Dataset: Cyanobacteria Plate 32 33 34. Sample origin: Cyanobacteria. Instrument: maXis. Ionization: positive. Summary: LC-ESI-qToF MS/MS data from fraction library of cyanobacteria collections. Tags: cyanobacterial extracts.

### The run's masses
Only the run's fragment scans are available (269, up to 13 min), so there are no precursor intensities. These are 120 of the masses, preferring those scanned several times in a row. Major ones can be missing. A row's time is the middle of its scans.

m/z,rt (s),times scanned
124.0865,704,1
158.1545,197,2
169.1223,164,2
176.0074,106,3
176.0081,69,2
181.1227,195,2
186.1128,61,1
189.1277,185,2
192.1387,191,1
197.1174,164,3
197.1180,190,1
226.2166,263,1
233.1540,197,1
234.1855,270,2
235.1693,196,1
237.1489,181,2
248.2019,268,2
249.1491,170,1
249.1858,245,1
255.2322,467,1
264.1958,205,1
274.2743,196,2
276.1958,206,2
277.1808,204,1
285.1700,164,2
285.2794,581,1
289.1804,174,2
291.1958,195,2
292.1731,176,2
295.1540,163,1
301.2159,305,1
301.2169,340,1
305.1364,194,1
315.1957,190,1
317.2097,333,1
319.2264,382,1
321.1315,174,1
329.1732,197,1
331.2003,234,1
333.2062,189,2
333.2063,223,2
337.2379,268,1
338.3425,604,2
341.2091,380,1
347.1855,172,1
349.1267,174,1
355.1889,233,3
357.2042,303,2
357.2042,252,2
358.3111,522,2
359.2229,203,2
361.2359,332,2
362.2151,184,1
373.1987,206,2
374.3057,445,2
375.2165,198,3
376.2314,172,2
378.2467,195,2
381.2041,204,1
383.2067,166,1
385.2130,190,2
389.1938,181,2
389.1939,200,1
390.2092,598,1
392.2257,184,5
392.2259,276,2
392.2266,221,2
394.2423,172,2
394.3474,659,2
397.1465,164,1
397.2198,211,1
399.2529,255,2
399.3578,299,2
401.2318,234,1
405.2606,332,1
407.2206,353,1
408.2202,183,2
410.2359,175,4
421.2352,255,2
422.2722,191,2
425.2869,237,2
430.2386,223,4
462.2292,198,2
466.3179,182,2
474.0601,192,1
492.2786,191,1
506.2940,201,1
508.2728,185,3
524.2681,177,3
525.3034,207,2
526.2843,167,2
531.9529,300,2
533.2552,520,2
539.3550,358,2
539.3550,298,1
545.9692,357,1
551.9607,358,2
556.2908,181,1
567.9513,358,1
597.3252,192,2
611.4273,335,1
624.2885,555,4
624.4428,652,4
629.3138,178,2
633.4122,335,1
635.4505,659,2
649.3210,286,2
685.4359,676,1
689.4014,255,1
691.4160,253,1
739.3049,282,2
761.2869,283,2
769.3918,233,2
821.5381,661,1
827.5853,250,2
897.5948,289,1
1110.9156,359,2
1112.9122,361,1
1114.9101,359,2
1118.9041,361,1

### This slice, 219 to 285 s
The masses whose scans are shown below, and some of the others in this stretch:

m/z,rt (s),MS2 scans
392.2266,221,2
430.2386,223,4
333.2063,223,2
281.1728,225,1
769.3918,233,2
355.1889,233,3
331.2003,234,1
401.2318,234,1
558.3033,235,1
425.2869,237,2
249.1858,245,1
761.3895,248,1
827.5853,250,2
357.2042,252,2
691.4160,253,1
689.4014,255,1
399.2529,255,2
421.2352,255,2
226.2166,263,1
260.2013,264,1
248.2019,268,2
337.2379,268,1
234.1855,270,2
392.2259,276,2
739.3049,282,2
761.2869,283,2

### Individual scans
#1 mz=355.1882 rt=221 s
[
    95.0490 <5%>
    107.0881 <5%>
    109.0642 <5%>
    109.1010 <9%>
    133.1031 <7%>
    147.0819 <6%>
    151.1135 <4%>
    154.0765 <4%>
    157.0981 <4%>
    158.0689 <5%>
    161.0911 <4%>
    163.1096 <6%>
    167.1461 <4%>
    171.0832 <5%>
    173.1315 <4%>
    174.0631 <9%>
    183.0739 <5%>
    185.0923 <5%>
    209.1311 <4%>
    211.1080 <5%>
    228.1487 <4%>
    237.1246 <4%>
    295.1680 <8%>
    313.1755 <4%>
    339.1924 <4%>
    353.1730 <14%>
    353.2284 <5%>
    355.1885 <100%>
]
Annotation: Ion formula probably C20H28NaO4+.

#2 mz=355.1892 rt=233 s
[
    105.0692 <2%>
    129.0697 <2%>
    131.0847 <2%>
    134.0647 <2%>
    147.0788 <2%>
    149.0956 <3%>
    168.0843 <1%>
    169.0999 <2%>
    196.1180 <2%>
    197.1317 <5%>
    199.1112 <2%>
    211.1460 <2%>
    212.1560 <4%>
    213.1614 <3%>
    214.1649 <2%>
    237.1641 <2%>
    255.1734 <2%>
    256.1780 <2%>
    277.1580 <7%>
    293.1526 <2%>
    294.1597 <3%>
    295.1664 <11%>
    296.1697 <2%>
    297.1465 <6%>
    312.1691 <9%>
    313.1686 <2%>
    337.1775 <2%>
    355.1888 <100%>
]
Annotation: Ion formula probably C20H28NaO4+. Estimated probability 0.51.
Peak assignments: m/z 355.1888 precursor | m/z 337.1775 C20H26NaO3+ loss of H2O | m/z 312.1691 C18H25NaO3+• | m/z 295.1664 C18H24NaO2+ loss of C2H4O2 | m/z 256.1780 C16H25NaO+• | m/z 237.1641 C18H21+ | m/z 212.1560 C16H20+• | m/z 199.1112 C14H15O+ | m/z 197.1317 C15H17+ | m/z 169.0999 C13H13+ | m/z 149.0956 C10H13O+ | m/z 147.0788 C8H12NaO+ | m/z 131.0847 C10H11+ | m/z 129.0697 C10H9+ | m/z 105.0692 C8H9+

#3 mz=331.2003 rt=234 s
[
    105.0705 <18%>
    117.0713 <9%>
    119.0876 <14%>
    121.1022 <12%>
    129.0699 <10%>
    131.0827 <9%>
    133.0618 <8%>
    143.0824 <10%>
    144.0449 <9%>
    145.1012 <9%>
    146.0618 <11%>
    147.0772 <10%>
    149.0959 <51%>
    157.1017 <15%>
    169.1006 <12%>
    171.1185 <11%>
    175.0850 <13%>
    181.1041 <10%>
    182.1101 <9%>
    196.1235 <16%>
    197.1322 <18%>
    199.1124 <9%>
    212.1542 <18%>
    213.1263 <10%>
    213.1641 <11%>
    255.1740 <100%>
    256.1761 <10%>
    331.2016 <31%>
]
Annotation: By mass alone: 169.1006 C13H13+, 157.1017 C12H13+, 145.1012 C11H13+, 129.0699 C10H9+, 105.0705 C8H9+. Formula candidates: C19H27N2O3+, score 0.12.

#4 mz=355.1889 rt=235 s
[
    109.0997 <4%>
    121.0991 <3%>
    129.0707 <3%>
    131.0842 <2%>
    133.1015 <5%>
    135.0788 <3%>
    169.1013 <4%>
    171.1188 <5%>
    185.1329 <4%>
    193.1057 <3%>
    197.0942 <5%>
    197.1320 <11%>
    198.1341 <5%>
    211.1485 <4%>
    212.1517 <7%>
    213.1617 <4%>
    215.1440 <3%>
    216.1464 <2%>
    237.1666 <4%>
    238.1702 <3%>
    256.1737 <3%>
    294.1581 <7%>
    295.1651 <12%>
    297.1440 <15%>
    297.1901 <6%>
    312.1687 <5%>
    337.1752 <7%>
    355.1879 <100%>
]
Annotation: Likely formula C20H28O4 ([M+Na]+, ion C20H28NaO4+). Estimated probability 0.77.
Peak assignments: m/z 355.1879 precursor | m/z 337.1752 C20H26NaO3+ loss of H2O | m/z 312.1687 C18H25NaO3+• | m/z 297.1440 C17H22NaO3+ loss of C3H6O | m/z 295.1651 C18H24NaO2+ loss of C2H4O2 | m/z 294.1581 C18H23NaO2+• | m/z 215.1440 C15H19O+ | m/z 211.1485 C16H19+ | m/z 197.1320 C15H17+ | m/z 197.0942 C12H14NaO+ | m/z 185.1329 C14H17+ | m/z 169.1013 C13H13+ | m/z 135.0788 C7H12NaO+ | m/z 133.1015 C10H13+ | m/z 129.0707 C10H9+

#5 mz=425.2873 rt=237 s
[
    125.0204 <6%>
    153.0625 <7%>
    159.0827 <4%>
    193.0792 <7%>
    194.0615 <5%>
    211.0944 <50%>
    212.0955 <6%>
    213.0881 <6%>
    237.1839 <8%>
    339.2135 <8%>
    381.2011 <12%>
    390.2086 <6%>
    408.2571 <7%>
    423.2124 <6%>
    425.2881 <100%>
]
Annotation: No annotation.

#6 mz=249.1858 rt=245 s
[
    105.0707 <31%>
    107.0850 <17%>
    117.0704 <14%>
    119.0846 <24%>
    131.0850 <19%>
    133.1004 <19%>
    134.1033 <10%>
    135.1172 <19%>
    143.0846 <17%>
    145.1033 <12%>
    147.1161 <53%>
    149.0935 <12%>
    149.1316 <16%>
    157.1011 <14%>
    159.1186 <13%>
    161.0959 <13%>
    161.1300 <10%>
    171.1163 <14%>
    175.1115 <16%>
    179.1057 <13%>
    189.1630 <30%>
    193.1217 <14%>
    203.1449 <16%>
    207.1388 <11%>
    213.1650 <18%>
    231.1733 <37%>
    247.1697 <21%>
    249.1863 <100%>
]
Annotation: The ion is C16H25O2+. Estimated probability 1.00.
Peak assignments: m/z 249.1863 precursor | m/z 231.1733 C16H23O+ loss of H2O | m/z 213.1650 C16H21+ loss of 2 H2O | m/z 207.1388 C13H19O2+ loss of C3H6 | m/z 193.1217 C12H17O2+ loss of C4H8 | m/z 189.1630 C14H21+ loss of C2H4O2 | m/z 179.1057 C11H15O2+ loss of C5H10 | m/z 175.1115 C12H15O+ loss of C4H10O | m/z 171.1163 C13H15+ | m/z 161.0959 C11H13O+ loss of C5H12O | m/z 149.1316 C11H17+ | m/z 147.1161 C11H15+ | m/z 135.1172 C10H15+ | m/z 133.1004 C10H13+ | m/z 131.0850 C10H11+ | m/z 119.0846 C9H11+ | m/z 117.0704 C9H9+ | m/z 107.0850 C8H11+ | m/z 105.0707 C8H9+

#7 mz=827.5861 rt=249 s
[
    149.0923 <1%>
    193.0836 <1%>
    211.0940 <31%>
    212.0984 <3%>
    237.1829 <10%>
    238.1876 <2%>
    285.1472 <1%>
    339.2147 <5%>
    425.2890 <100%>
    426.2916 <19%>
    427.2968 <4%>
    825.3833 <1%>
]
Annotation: Ion formula probably C44H84NaO12+. Estimated probability 0.80.
Peak assignments: m/z 237.1829 C13H26NaO2+ | m/z 211.0940 C9H16NaO4+

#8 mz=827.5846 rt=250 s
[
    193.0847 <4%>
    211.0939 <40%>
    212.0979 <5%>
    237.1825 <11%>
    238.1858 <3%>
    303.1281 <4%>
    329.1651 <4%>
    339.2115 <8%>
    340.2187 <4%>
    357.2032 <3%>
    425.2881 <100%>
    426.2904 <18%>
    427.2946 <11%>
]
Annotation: Ion formula probably C44H84NaO12+. Estimated probability 0.80.
Peak assignments: m/z 339.2115 C26H27+ | m/z 237.1825 C13H26NaO2+ | m/z 211.0939 C9H16NaO4+

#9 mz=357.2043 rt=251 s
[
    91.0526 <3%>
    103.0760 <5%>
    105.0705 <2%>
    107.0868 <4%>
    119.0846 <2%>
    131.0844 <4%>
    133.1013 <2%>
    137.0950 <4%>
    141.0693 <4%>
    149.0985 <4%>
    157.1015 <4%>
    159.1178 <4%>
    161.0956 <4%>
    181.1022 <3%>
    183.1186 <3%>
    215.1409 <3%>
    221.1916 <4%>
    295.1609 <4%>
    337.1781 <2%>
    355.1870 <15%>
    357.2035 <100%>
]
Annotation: Ion formula probably C20H30NaO4+. A better scan would help confirm this. Estimated probability 0.84.
Peak assignments: m/z 357.2035 precursor | m/z 215.1409 C13H20NaO+ | m/z 181.1022 C14H13+ | m/z 161.0956 C11H13O+ | m/z 159.1178 C12H15+ | m/z 157.1015 C12H13+ | m/z 141.0693 C11H9+ | m/z 137.0950 C9H13O+ | m/z 133.1013 C10H13+ | m/z 131.0844 C10H11+ | m/z 119.0846 C9H11+ | m/z 105.0705 C8H9+ | m/z 103.0760 C5H11O2+
Chance of each structure for C20H30O4 [M+Na]+: 9,13-Epidioxy-8(14)-abieten-18-oic acid, CC(C)C12C=C3CCC4C(C)(C(=O)O)CCCC4(C)C3(CC1)OO2 (0.25) | Furanospartinol, CCC(C)C=CC=CC=CC1C=CC(O)C2OC(C)(OC)C(O)C12 (0.06) | not listed (0.69)

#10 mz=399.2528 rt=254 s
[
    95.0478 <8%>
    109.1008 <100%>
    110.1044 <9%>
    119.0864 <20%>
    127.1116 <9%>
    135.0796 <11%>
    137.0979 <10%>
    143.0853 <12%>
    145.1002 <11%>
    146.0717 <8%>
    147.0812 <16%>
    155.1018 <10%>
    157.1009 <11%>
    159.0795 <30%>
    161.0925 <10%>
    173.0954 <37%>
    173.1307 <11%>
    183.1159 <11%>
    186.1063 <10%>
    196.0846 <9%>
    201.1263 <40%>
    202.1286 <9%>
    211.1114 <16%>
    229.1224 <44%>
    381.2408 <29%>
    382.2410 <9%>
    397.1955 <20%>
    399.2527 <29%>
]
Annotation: The ion is C25H35O4+. Estimated probability 0.99.
Peak assignments: m/z 399.2527 precursor | m/z 381.2408 C25H33O3+ loss of H2O | m/z 229.1224 C15H17O2+ | m/z 211.1114 C15H15O+ | m/z 201.1263 C14H17O+ | m/z 183.1159 C14H15+ | m/z 173.0954 C12H13O+ | m/z 159.0795 C11H11O+ | m/z 157.1009 C12H13+ | m/z 147.0812 C10H11O+ | m/z 145.1002 C11H13+ | m/z 143.0853 C11H11+ | m/z 135.0796 C9H11O+ | m/z 127.1116 C8H15O+ | m/z 119.0864 C9H11+ | m/z 109.1008 C8H13+

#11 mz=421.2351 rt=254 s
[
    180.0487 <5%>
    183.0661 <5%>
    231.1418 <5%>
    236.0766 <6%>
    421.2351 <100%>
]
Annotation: The ion is C25H34NaO4+. This ion alone may not settle the call.

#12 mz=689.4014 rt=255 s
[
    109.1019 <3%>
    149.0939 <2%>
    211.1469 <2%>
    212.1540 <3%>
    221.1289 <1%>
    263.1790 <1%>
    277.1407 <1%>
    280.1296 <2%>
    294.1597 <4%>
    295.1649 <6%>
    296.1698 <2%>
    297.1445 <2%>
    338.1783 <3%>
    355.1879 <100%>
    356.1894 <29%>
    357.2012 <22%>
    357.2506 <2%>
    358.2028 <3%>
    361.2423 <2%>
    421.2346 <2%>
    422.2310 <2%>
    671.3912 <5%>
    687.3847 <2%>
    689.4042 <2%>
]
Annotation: Formula candidates: C37H57N2O10+, score 0.44.

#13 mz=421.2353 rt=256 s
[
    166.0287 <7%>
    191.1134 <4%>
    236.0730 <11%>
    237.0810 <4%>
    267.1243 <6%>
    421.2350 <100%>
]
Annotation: The ion is C25H34NaO4+. This ion alone may not settle the call.

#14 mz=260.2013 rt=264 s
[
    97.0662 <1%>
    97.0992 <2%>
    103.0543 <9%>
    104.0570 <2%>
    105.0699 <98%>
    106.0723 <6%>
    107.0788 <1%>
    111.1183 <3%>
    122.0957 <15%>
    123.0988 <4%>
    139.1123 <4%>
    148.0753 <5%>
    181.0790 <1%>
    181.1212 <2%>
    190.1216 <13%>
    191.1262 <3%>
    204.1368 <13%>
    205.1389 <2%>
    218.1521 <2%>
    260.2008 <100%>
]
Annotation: The ion is C17H26NO+. Estimated probability 1.00.
Peak assignments: m/z 260.2008 precursor | m/z 204.1368 C13H18NO+ loss of C4H8 | m/z 190.1216 C12H16NO+ loss of C5H10 | m/z 148.0753 C9H10NO+ | m/z 122.0957 C8H12N+ | m/z 105.0699 C8H9+ | m/z 103.0543 C8H7+

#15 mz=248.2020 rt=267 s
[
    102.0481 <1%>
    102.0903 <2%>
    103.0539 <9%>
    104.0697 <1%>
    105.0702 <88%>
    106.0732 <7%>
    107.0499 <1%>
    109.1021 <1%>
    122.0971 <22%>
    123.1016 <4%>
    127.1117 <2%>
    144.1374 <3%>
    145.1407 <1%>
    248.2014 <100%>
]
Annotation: [M+H]+ of C16H25NO; best candidate, uncertain: N-(2-phenylethyl)octanamide, CCCCCCCC(=O)NCCc1ccccc1. Estimated probability 0.56.
Peak assignments: m/z 248.2014 precursor | m/z 122.0971 C8H12N+ | m/z 105.0702 C8H9+ | m/z 103.0539 C8H7+
Chance of each structure for C16H25NO [M+H]+: N-(2-phenylethyl)octanamide, CCCCCCCC(=O)NCCc1ccccc1 (0.56) | not listed (0.44)

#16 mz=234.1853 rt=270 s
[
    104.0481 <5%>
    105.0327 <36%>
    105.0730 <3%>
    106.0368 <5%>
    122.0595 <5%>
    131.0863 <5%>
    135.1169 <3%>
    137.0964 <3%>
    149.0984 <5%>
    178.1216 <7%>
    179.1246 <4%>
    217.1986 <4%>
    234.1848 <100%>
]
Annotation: Likely formula C15H23NO ([M+H]+, ion C15H24NO+). Estimated probability 0.96.
Peak assignments: m/z 234.1848 precursor | m/z 178.1216 C11H16NO+ loss of C4H8 | m/z 137.0964 C9H13O+ loss of C6H11N | m/z 135.1169 C10H15+ loss of C5H9NO | m/z 131.0863 C10H11+ | m/z 122.0595 C7H8NO+ | m/z 105.0327 C7H5O+
Chance of each structure for C15H23NO [M+H]+: N,N-dibutylbenzamide, CCCCN(CCCC)C(=O)c1ccccc1 (0.51) | not listed (0.49)

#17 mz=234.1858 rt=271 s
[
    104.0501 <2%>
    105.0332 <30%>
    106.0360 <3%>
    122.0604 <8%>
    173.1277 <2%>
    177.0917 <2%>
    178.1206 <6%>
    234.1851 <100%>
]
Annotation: [M+H]+ of C15H23NO; best candidate, uncertain: N,N-dibutylbenzamide, CCCCN(CCCC)C(=O)c1ccccc1. Estimated probability 0.51.
Peak assignments: m/z 234.1851 precursor | m/z 122.0604 C7H8NO+ | m/z 105.0332 C7H5O+ | m/z 104.0501 C7H6N+
Chance of each structure for C15H23NO [M+H]+: N,N-dibutylbenzamide, CCCCN(CCCC)C(=O)c1ccccc1 (0.51) | not listed (0.49)

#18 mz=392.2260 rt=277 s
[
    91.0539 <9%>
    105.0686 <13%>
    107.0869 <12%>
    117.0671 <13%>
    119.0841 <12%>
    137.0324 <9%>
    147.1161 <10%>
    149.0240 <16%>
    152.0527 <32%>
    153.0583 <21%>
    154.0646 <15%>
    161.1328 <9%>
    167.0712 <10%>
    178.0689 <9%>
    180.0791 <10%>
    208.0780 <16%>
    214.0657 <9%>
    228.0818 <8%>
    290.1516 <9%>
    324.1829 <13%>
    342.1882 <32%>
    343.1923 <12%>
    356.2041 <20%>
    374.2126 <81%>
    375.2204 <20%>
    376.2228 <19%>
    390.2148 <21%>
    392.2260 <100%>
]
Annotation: The ion is C22H34NO3S+. Estimated probability 0.93.
Peak assignments: m/z 392.2260 precursor | m/z 375.2204 C22H33NO2S+• | m/z 374.2126 C22H32NO2S+ loss of H2O | m/z 356.2041 C22H30NOS+ loss of 2 H2O | m/z 342.1882 C21H28NOS+ | m/z 228.0818 C11H16O3S+• | m/z 208.0780 C11H14NOS+ | m/z 180.0791 C10H12O3+• | m/z 178.0689 C10H12NS+ | m/z 167.0712 C9H11O3+ | m/z 161.1328 C12H17+ | m/z 154.0646 C11H8N+ | m/z 153.0583 C5H13O3S+ | m/z 152.0527 C8H10NS+ | m/z 149.0240 C8H5O3+ | m/z 147.1161 C11H15+ | m/z 91.0539 C7H7+

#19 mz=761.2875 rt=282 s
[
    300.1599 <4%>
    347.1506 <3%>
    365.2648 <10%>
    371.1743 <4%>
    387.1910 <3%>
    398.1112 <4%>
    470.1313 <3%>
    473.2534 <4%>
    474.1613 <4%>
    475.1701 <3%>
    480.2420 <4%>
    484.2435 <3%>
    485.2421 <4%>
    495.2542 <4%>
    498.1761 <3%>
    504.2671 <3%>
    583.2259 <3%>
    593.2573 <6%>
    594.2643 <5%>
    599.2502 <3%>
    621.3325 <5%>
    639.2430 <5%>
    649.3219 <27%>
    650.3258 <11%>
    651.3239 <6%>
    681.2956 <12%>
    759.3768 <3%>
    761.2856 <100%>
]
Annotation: Ion formula probably C34H50N4NaO10S2+. This ion alone may not settle the call. Estimated probability 0.77.
Peak assignments: m/z 761.2856 precursor | m/z 470.1313 C21H28NO7S2+

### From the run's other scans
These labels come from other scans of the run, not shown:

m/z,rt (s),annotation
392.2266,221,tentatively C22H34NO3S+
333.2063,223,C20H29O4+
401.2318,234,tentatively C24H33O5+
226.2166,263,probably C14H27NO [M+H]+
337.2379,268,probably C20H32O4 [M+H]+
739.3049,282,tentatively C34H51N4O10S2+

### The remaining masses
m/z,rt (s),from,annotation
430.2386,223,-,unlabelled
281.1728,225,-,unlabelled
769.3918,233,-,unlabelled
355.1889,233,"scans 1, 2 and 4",probably C20H28O4 [M+Na]+
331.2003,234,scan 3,unlabelled
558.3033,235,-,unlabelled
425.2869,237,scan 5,unlabelled
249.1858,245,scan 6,C16H25O2+
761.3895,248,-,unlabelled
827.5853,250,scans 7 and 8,tentatively C44H84NaO12+
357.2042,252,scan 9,tentatively C20H30NaO4+
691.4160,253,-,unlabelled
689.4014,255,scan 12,unlabelled
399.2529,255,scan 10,C25H35O4+
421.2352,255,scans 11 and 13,probably C25H34NaO4+
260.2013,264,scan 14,C17H26NO+
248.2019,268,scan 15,"tentatively N-(2-phenylethyl)octanamide, C16H25NO [M+H]+"
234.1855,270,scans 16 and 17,"tentatively N,N-dibutylbenzamide, C15H23NO [M+H]+, usually a lab contaminant"
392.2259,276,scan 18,C22H34NO3S+
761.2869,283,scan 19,tentatively C34H50N4NaO10S2+